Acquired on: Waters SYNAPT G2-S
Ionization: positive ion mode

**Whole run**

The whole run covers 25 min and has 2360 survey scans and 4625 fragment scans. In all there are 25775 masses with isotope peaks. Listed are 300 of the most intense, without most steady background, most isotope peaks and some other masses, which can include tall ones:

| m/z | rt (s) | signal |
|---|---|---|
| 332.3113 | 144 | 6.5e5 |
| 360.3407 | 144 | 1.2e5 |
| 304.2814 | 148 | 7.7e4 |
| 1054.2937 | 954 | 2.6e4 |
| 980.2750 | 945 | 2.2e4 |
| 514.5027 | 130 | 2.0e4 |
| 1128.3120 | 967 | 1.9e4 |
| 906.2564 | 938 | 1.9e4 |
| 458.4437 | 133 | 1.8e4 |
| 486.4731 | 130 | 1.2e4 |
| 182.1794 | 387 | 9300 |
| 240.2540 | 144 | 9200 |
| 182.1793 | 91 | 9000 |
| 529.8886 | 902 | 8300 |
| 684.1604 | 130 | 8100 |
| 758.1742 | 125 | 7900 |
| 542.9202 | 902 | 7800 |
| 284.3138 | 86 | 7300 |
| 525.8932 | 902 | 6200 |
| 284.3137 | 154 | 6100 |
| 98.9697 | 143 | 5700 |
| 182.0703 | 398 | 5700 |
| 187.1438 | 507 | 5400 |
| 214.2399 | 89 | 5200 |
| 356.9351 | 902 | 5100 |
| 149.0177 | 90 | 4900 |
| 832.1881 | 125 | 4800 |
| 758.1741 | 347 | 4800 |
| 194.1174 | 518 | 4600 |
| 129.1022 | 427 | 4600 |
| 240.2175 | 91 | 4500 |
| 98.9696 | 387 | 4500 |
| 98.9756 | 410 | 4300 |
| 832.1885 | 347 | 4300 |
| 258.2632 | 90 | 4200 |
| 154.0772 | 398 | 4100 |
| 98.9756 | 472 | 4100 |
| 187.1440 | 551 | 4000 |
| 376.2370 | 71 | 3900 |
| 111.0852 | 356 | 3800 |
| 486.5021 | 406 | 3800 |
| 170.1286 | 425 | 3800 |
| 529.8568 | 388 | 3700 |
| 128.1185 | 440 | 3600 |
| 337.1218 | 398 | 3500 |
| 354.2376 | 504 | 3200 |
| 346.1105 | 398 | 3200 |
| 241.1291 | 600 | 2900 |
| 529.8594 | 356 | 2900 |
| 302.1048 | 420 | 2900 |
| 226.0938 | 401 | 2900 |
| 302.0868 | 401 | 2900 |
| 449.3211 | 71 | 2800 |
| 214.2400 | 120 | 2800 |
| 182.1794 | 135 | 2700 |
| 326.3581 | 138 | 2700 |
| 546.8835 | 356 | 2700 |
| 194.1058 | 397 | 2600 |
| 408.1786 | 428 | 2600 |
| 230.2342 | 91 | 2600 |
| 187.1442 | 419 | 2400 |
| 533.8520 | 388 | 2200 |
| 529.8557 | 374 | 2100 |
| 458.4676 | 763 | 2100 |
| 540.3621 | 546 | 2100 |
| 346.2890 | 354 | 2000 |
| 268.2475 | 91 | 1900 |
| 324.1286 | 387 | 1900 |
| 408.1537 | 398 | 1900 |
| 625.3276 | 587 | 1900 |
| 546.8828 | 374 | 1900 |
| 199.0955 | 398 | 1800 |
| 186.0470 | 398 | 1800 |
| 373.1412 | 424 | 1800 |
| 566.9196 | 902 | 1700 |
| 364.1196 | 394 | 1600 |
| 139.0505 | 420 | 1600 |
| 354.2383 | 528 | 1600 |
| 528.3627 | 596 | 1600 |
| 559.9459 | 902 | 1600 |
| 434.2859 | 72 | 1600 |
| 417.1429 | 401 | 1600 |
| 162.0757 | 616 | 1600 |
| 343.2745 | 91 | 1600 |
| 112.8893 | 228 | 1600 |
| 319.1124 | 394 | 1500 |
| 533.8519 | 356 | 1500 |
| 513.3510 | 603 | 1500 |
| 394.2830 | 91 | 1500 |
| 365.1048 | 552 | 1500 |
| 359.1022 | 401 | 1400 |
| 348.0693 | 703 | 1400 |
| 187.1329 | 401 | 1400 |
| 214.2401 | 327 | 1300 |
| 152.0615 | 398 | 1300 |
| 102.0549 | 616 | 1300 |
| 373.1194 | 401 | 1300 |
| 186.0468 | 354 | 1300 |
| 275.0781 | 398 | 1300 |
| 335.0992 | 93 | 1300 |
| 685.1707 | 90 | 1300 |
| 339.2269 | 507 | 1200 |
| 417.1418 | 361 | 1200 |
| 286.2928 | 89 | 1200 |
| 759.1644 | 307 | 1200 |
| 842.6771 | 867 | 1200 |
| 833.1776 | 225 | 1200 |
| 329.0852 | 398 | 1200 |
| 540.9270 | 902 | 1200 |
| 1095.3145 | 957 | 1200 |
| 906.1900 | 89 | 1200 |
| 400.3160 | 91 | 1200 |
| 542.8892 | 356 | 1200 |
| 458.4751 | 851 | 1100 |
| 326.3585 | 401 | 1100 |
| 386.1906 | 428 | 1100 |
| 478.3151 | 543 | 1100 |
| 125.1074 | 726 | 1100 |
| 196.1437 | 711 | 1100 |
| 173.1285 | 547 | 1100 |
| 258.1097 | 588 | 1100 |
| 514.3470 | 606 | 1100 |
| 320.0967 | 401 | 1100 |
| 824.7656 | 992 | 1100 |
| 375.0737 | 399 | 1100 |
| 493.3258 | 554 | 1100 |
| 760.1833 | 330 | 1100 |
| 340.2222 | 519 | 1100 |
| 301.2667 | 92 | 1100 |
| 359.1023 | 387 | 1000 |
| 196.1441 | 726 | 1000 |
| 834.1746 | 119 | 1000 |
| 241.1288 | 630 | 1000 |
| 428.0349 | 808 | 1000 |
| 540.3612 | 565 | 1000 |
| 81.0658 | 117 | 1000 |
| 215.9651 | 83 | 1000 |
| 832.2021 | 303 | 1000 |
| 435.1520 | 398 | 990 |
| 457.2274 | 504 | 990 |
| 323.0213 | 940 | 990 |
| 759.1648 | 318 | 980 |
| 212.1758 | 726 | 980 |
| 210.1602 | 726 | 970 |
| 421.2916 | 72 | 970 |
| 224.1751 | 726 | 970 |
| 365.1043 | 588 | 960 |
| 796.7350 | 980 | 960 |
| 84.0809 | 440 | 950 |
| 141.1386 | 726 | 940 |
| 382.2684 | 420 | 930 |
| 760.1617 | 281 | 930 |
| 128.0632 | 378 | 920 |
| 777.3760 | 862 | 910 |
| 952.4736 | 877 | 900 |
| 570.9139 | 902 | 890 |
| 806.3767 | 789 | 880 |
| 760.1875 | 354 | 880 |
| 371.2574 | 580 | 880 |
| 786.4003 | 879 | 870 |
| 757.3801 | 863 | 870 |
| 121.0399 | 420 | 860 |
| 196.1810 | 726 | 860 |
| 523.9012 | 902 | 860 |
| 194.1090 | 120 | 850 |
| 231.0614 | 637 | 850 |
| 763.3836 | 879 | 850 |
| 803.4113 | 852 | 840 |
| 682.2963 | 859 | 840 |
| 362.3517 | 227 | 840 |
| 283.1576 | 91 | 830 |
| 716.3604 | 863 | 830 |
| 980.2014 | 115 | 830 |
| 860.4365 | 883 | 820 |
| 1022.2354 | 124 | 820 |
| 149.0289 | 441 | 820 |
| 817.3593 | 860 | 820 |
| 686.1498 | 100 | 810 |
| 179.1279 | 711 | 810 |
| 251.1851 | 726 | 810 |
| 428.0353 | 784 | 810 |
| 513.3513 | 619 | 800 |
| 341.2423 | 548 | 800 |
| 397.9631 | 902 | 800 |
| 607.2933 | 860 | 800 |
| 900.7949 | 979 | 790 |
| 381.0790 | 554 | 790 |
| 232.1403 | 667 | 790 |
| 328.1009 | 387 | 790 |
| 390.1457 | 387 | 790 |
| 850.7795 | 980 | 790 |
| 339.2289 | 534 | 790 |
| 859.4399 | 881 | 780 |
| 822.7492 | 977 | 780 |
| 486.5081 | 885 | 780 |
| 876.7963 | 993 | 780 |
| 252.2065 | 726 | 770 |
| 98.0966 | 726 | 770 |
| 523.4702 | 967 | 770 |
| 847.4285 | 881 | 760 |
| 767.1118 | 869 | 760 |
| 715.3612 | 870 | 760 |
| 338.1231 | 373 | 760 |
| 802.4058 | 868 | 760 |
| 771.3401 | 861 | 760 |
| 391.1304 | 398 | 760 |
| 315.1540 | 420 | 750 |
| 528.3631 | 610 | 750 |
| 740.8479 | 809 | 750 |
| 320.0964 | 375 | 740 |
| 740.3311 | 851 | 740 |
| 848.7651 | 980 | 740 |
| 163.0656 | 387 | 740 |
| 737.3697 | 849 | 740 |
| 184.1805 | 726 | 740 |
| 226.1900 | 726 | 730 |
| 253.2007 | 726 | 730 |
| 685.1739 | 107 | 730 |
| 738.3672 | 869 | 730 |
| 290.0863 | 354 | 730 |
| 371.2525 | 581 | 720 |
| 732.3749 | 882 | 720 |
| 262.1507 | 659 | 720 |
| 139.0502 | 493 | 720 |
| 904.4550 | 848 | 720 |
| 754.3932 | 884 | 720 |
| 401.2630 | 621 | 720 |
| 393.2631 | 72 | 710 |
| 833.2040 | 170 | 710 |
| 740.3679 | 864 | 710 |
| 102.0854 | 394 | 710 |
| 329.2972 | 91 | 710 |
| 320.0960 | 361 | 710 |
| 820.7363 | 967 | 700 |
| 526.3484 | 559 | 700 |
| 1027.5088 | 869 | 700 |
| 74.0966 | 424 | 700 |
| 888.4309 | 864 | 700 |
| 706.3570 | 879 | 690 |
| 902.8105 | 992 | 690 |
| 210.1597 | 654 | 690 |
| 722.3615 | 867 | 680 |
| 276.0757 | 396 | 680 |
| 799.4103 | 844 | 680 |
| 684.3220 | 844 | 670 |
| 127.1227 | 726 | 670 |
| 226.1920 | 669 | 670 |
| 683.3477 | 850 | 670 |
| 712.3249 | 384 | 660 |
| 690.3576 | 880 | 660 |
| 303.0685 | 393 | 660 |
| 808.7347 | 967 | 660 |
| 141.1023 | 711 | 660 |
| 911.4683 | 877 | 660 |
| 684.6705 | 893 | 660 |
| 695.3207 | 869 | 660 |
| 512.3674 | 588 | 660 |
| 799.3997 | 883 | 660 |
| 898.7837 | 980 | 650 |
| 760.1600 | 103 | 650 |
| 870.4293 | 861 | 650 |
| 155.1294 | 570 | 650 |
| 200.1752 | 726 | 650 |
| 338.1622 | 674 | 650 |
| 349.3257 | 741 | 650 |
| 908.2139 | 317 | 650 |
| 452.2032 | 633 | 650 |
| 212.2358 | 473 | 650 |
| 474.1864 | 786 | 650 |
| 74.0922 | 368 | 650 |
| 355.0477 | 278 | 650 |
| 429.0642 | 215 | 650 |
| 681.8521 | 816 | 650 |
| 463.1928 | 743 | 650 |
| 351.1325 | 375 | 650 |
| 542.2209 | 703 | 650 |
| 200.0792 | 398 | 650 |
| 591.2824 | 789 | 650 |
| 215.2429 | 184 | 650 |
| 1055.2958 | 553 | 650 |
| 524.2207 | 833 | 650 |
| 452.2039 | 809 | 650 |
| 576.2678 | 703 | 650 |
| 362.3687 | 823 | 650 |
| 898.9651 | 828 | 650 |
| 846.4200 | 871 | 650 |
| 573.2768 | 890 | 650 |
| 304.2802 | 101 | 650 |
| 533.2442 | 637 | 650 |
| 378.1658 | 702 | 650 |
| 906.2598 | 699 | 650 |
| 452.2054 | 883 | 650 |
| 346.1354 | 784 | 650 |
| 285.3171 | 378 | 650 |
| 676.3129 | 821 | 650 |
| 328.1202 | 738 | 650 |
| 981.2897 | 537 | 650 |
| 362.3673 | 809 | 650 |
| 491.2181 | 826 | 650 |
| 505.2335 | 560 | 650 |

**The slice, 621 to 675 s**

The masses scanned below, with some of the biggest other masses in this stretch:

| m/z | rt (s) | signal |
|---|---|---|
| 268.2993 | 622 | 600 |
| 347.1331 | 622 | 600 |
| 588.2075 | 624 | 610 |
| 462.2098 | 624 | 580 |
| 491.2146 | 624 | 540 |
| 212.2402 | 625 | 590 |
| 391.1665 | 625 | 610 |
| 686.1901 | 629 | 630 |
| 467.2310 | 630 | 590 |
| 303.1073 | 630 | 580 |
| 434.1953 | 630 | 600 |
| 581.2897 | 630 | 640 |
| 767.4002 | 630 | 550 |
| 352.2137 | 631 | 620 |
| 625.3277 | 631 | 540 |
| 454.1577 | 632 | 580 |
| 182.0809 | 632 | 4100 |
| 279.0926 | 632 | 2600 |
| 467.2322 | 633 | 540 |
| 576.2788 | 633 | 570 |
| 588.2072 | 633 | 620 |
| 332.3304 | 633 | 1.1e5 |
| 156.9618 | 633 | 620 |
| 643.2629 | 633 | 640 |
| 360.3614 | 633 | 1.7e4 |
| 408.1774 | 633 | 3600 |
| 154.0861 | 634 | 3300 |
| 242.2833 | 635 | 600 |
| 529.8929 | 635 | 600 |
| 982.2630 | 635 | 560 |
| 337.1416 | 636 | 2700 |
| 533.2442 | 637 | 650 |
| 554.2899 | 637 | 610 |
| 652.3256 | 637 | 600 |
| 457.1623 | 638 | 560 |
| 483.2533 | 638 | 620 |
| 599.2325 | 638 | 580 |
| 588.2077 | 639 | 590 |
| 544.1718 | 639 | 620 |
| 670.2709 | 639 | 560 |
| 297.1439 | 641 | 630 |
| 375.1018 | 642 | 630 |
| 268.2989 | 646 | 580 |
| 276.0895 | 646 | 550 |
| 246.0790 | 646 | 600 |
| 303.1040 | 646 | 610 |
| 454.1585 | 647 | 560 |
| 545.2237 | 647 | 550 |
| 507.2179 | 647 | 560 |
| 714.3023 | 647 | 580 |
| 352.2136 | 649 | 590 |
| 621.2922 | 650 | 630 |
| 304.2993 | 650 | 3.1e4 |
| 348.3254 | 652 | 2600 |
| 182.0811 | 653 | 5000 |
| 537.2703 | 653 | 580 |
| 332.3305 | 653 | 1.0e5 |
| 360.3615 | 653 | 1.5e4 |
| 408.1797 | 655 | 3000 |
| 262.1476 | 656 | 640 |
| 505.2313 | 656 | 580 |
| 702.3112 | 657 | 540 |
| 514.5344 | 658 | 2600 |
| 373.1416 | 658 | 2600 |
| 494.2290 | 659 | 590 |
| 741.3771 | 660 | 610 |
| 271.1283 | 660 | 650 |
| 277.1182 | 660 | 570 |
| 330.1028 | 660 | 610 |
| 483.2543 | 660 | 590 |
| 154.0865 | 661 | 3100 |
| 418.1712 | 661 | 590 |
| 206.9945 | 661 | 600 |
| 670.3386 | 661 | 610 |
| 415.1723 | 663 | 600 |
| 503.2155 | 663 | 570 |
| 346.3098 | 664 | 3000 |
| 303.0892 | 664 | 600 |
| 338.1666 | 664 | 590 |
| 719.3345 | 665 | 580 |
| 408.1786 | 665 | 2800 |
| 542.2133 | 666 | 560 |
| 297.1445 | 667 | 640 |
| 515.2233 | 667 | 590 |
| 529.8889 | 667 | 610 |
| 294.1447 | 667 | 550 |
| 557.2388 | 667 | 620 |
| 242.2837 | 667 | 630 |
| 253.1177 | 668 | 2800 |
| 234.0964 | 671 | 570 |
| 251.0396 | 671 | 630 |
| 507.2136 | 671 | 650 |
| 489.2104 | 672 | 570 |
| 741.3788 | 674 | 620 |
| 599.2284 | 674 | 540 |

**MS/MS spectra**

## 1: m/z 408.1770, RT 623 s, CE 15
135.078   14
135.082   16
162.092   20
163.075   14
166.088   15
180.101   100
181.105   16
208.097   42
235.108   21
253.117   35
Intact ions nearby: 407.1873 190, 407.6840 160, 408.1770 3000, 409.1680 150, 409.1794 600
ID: Formula candidates: C17H31NO8P+ 0.15; C20H30N3O2S2+ 0.09. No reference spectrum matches.

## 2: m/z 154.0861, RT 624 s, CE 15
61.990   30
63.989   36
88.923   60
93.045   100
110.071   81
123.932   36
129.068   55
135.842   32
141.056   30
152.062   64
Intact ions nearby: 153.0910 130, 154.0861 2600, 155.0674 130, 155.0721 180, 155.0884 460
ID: Best ion formula, uncertain: C8H12NO2+. Much of the strong signal is not assigned to this ion.

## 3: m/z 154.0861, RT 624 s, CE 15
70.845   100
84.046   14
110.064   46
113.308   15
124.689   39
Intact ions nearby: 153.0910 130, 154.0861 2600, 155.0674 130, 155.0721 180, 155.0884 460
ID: Best ion formula, uncertain: C8H12NO2+. This scan alone may not settle the call. Much of the strong signal is not assigned to this ion.

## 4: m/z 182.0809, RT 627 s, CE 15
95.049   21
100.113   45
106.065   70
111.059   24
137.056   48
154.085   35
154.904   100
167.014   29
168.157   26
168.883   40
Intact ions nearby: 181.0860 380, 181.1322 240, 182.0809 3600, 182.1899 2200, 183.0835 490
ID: Best ion formula, uncertain: C9H12NO3+. This spectrum alone may not be enough to confirm it. Much of the strong signal is not assigned to this ion.

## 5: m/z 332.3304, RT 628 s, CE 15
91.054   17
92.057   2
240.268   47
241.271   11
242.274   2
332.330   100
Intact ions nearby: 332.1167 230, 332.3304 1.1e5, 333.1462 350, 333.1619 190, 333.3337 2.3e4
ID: [M]+ of C23H42N: Benzyl-dimethyl-tetradecylammonium, CCCCCCCCCCCCCC[N+](C)(C)Cc1ccccc1, or an isomer much like it. This scan alone may not settle the call. Confidence 0.90.
Peak assignments: 332.330: precursor | 240.268: C16H34N+ (loss of C7H8) | 91.054: C7H7+

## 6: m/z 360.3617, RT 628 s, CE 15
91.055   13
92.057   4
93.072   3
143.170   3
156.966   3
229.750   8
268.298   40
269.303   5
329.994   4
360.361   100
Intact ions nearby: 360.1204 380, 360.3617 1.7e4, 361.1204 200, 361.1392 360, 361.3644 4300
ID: Tentatively Cetalkonium, CCCCCCCCCCCCCCCC[N+](C)(C)Cc1ccccc1 or a related isomer (C25H46N, [M]+). Confidence 0.62. Likely class: Benzene and substituted derivatives.
Peak assignments: 360.361: precursor | 268.298: C18H38N+ (loss of C7H8) | 91.055: C7H7+

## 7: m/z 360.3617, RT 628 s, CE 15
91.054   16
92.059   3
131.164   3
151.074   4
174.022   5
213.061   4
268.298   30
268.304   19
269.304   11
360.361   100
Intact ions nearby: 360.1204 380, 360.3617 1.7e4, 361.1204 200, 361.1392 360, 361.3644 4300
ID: Tentatively Cetalkonium, CCCCCCCCCCCCCCCC[N+](C)(C)Cc1ccccc1 or a related isomer (C25H46N, [M]+). Confidence 0.62. Likely class: Benzene and substituted derivatives.
Peak assignments: 360.361: precursor | 268.298: C18H38N+ (loss of C7H8) | 91.054: C7H7+

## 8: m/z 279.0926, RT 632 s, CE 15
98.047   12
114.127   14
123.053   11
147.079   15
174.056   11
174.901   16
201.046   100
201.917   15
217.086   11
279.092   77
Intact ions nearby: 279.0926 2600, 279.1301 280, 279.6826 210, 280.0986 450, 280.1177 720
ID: Tentatively Triphenylphosphine oxide, O=P(c1ccccc1)(c1ccccc1)c1ccccc1 (C18H15OP, [M+H]+).

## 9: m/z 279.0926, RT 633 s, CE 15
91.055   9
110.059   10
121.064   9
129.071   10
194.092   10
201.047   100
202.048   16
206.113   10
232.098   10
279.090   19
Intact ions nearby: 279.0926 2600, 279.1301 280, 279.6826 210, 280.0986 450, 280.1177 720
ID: Tentatively Triphenylphosphine oxide, O=P(c1ccccc1)(c1ccccc1)c1ccccc1 (C18H15OP, [M+H]+). Confidence 0.62.
Possible structures for C18H15OP [M+H]+ (probability): Triphenylphosphine oxide, O=P(c1ccccc1)(c1ccccc1)c1ccccc1 (62%) | other (38%)
Peak assignments: 279.090: precursor | 201.047: C12H10OP+ (loss of C6H6)

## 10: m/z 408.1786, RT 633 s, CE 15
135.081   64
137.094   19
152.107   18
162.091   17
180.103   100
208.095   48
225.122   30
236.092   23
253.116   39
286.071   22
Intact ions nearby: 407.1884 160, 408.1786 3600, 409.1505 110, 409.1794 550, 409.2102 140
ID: Formula candidates: C16H30N3O7S+ 0.08. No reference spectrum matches.

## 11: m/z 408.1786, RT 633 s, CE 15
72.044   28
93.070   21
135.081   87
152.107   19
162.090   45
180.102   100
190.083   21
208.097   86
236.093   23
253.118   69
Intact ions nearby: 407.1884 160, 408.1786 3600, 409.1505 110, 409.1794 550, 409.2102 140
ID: Low-mass fragments fit 72.044 C3H6NO+. Formula candidates: C16H30N3O7S+ 0.09. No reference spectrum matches.

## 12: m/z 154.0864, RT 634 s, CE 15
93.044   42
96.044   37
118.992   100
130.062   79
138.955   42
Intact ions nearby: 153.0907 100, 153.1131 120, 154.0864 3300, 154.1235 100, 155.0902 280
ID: Best ion formula, uncertain: C8H12NO2+. This scan alone may not settle the call. Much of the strong signal is not assigned to this ion.

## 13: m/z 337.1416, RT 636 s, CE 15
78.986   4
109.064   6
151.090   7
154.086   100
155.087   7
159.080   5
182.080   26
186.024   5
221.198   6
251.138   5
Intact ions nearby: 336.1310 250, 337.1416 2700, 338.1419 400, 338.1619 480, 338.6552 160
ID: Formula candidates: C13H25N2O6S+ 0.09. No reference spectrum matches.

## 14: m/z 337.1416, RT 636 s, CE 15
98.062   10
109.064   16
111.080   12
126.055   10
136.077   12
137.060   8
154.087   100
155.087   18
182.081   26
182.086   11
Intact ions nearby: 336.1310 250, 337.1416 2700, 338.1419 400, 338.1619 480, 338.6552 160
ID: Low-mass fragments fit 154.087 C8H12NO2+. Formula candidates: C13H25N2O6S+ 0.12. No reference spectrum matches.

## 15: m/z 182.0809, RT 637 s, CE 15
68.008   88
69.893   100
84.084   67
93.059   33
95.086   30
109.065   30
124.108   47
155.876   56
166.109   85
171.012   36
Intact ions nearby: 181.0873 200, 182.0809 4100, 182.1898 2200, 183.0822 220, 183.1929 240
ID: Low-mass fragments fit 95.086 C7H11+. No formula scored well. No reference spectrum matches.

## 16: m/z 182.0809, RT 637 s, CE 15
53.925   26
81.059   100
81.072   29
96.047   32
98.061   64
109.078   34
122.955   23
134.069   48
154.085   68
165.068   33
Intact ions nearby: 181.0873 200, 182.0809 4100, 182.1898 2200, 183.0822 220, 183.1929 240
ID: Neutral losses: CO to 154.085. Formula candidates: C9H12NO3+ 0.39. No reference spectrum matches.

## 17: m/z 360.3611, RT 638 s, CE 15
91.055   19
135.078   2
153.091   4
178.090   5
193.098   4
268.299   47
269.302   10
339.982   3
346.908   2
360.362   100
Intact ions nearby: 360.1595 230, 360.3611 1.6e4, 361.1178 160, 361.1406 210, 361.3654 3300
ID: Tentatively Cetalkonium, CCCCCCCCCCCCCCCC[N+](C)(C)Cc1ccccc1 or a related isomer (C25H46N, [M]+). This scan alone may not settle the call. Confidence 0.58.
Peak assignments: 360.362: precursor | 268.299: C18H38N+ (loss of C7H8) | 91.055: C7H7+

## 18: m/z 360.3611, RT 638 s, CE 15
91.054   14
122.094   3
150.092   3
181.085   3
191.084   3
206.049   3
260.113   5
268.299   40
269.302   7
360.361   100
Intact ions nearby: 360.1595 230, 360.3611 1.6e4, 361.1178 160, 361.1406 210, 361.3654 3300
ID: Tentatively Cetalkonium, CCCCCCCCCCCCCCCC[N+](C)(C)Cc1ccccc1 or a related isomer (C25H46N, [M]+). Confidence 0.62. Likely class: Benzene and substituted derivatives.
Peak assignments: 360.361: precursor | 268.299: C18H38N+ (loss of C7H8) | 91.054: C7H7+

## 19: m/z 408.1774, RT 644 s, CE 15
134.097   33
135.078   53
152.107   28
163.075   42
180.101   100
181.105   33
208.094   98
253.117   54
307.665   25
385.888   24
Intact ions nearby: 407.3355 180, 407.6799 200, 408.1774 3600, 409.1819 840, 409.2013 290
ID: Formula candidates: C20H30N3O2S2+ 0.11. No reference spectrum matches.

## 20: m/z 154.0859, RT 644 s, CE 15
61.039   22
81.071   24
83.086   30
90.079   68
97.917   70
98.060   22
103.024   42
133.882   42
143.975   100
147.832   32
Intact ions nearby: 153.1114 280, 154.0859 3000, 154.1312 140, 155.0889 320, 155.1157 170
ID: Best ion formula, uncertain: C8H12NO2+. Much of the strong signal is not assigned to this ion.

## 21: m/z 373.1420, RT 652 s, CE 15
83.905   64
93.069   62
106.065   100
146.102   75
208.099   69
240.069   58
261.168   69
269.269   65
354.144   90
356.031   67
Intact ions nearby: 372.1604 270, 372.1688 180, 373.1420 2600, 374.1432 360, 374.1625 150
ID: No formula scored well. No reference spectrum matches.

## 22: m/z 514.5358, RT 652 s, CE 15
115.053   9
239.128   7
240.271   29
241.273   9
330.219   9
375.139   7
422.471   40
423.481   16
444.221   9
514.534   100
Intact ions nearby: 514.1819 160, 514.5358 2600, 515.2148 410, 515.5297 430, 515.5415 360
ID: No formula scored well. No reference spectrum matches.

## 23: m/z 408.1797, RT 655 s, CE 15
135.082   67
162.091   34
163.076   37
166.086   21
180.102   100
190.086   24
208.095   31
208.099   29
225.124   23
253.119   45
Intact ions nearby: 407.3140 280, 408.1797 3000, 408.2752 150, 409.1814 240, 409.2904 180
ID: Formula candidates: C16H30N3O7S+ 0.11. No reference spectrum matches.

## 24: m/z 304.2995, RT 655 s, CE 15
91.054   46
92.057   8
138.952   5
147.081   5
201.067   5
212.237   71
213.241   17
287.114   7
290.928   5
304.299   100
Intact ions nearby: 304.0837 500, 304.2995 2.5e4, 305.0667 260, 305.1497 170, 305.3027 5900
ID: Tentatively Benzododecinium, CCCCCCCCCCCC[N+](C)(C)Cc1ccccc1 or a related isomer (C21H38N, [M]+). Confidence 0.62.
Peak assignments: 304.299: precursor | 212.237: C14H30N+ (loss of C7H8) | 91.054: C7H7+

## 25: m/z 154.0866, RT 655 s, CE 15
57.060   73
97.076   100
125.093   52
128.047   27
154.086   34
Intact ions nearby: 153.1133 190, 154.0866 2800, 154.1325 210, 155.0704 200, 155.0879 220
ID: Best ion formula, uncertain: C8H12NO2+. This scan alone may not settle the call. Much of the strong signal is not assigned to this ion.

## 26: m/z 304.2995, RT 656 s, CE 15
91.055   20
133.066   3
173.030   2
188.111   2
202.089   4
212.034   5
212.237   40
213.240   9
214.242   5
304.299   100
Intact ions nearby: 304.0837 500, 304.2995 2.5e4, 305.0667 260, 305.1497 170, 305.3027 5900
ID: Tentatively Benzododecinium, CCCCCCCCCCCC[N+](C)(C)Cc1ccccc1 or a related isomer (C21H38N, [M]+). Confidence 0.62. Likely class: Benzene and substituted derivatives.
Peak assignments: 304.299: precursor | 212.237: C14H30N+ (loss of C7H8) | 91.055: C7H7+

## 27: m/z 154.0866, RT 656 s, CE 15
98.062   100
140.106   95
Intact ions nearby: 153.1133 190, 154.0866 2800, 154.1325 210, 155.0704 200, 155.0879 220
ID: Best ion formula, uncertain: C8H12NO2+. This scan alone may not settle the call. Much of the strong signal is not assigned to this ion.

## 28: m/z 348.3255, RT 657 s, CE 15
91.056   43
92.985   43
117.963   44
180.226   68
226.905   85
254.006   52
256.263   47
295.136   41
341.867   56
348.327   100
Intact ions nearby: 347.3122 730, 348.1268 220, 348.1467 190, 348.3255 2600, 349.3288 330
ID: Best ion formula, uncertain: C23H42NO+. This spectrum alone may not be enough to confirm it. Much of the strong signal is not assigned to this ion.

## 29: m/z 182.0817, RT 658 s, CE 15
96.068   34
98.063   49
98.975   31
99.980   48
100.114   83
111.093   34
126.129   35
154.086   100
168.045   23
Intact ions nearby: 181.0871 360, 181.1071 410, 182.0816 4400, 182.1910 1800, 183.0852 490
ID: Neutral losses: CO to 154.086. No formula scored well. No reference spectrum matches.

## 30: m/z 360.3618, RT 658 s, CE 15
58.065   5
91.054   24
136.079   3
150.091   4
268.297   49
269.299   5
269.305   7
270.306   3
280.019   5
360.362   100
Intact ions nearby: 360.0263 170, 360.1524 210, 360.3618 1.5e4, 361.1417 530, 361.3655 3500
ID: Tentatively Cetalkonium, CCCCCCCCCCCCCCCC[N+](C)(C)Cc1ccccc1 or a related isomer (C25H46N, [M]+). Confidence 0.62. Likely class: Benzene and substituted derivatives.
Peak assignments: 360.362: precursor | 268.297: C18H38N+ (loss of C7H8) | 91.054: C7H7+ | 58.065: C3H8N+

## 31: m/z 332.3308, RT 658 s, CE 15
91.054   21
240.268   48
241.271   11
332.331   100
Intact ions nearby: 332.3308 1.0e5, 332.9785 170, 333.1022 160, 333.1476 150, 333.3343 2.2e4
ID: [M]+ of C23H42N: Benzyl-dimethyl-tetradecylammonium, CCCCCCCCCCCCCC[N+](C)(C)Cc1ccccc1, or an isomer much like it. Confidence 0.90. Likely class: Benzene and substituted derivatives. This scan alone may not settle the call.
Peak assignments: 332.331: precursor | 240.268: C16H34N+ (loss of C7H8) | 91.054: C7H7+

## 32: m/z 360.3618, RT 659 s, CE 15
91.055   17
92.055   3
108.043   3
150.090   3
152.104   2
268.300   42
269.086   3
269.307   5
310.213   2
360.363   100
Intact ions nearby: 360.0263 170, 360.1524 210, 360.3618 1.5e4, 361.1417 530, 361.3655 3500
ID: Tentatively Cetalkonium, CCCCCCCCCCCCCCCC[N+](C)(C)Cc1ccccc1 or a related isomer (C25H46N, [M]+). Confidence 0.62.
Peak assignments: 360.363: precursor | 268.300: C18H38N+ (loss of C7H8) | 91.055: C7H7+

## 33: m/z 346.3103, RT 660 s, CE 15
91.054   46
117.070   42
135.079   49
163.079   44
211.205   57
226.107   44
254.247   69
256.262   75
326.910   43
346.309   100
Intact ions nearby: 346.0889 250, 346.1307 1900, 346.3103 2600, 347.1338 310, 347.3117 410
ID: Formula candidates: C23H40NO+ 0.25. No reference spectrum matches. The spectrum may be mixed.

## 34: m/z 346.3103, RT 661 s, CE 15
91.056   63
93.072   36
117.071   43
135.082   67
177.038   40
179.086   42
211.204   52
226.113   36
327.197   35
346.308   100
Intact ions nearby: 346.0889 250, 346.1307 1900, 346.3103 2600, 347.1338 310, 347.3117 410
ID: No formula scored well. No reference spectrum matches. The spectrum may be mixed.

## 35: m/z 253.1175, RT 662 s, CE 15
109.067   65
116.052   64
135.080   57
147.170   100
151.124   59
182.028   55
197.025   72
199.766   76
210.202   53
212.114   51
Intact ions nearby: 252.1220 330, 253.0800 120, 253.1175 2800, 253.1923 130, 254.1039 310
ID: Low-mass fragments fit 151.124 C9H15N2+. No formula scored well. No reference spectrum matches.

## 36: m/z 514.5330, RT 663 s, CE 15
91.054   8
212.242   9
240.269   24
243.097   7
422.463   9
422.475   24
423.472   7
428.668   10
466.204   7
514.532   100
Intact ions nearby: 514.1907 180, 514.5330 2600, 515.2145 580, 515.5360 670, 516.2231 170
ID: Best ion formula, uncertain: C36H68N+.

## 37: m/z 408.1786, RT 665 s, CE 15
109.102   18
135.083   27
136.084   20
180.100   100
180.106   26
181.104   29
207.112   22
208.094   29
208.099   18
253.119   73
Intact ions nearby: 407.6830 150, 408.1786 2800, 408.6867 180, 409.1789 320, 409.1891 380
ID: Low-mass fragments fit 109.102 C8H13+. Formula candidates: C16H30N3O7S+ 0.10. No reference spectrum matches.

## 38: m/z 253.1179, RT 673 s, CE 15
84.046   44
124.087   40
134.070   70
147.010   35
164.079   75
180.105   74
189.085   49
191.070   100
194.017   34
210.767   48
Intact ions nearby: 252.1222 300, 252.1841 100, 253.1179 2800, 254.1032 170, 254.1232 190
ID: Low-mass fragments fit 84.046 C4H6NO+. Possible markers: 84.046 (glutamate or glutamine fragment). No formula scored well. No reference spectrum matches.

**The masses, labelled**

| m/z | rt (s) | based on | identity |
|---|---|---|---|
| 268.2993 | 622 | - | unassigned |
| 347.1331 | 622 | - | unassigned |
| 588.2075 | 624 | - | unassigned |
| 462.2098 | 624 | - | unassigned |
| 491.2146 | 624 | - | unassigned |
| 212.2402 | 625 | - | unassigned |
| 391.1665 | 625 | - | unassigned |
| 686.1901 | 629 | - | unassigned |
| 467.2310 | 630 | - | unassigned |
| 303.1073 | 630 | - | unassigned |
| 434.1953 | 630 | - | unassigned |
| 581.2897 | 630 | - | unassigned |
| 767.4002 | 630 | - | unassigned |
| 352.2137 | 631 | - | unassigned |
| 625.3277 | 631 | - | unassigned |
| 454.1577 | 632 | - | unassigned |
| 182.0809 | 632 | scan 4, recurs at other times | tentatively C9H12NO3+ (the spectrum may be mixed) (perhaps background, or a peak's tail) |
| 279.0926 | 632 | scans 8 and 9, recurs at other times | tentatively Triphenylphosphine oxide, C18H15OP [M+H]+, usually a lab contaminant (perhaps background, or a peak's tail) |
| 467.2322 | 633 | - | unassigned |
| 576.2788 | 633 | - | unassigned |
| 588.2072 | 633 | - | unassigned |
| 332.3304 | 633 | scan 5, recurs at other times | likely Benzyl-dimethyl-tetradecylammonium or an isomer, C23H42N [M]+, usually a lab contaminant (perhaps background, or a peak's tail) |
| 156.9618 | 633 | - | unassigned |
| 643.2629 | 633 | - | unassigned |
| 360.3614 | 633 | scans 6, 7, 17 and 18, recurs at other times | tentatively Cetalkonium or an isomer, C25H46N [M]+, usually a lab contaminant (perhaps background, or a peak's tail) |
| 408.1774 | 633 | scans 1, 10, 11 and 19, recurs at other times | unassigned (perhaps background, or a peak's tail) |
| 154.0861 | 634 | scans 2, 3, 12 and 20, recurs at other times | tentatively C8H12NO2+ (the spectrum may be mixed) (perhaps background, or a peak's tail) |
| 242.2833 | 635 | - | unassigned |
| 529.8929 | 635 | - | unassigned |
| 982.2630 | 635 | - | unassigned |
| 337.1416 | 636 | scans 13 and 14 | unassigned |
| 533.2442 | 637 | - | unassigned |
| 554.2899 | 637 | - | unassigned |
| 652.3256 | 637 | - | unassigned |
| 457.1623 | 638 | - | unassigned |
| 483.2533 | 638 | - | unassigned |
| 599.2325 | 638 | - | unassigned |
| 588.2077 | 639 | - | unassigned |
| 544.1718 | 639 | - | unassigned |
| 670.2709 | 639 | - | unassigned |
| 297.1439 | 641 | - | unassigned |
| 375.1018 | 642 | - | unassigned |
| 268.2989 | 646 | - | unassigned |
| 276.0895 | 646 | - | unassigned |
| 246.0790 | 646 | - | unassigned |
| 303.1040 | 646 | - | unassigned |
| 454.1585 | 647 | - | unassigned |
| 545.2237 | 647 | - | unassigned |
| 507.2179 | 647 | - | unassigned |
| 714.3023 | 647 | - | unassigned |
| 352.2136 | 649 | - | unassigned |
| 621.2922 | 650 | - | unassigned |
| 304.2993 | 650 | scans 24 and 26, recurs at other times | tentatively Benzododecinium or an isomer, C21H38N [M]+, usually a lab contaminant (perhaps background, or a peak's tail) |
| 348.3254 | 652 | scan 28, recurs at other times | tentatively C23H42NO+ (the spectrum may be mixed) (perhaps background, or a peak's tail) |
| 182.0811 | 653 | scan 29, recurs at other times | unassigned (perhaps background, or a peak's tail) |
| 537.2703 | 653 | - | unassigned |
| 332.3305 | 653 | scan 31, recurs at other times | likely Benzyl-dimethyl-tetradecylammonium or an isomer, C23H42N [M]+, usually a lab contaminant (perhaps background, or a peak's tail) |
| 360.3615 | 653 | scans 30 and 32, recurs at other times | tentatively Cetalkonium or an isomer, C25H46N [M]+, usually a lab contaminant (perhaps background, or a peak's tail) |
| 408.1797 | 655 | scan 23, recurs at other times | unassigned (perhaps background, or a peak's tail) |
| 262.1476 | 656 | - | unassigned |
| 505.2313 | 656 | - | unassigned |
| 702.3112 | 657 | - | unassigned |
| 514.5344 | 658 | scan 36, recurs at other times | tentatively C36H68N+ (perhaps background, or a peak's tail) |
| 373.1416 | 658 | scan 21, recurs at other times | unassigned (perhaps background, or a peak's tail) |
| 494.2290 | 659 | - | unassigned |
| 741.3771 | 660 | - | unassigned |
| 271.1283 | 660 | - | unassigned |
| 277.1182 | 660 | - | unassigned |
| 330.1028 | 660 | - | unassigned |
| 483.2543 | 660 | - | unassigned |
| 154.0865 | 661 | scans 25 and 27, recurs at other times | tentatively C8H12NO2+ (the spectrum may be mixed) (perhaps background, or a peak's tail) |
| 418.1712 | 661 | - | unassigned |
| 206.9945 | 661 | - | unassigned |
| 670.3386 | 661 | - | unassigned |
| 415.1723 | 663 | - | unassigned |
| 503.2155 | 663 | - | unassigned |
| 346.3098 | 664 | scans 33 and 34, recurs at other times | unassigned (perhaps background, or a peak's tail) |
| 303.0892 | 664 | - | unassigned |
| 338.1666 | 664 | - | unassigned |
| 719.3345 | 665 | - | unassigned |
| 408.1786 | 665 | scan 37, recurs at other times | unassigned (perhaps background, or a peak's tail) |
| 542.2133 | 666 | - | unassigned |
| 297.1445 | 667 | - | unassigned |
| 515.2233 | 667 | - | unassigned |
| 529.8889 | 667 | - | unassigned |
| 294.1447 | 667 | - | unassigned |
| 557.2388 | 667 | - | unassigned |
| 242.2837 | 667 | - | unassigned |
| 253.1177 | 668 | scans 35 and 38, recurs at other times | unassigned (perhaps background, or a peak's tail) |
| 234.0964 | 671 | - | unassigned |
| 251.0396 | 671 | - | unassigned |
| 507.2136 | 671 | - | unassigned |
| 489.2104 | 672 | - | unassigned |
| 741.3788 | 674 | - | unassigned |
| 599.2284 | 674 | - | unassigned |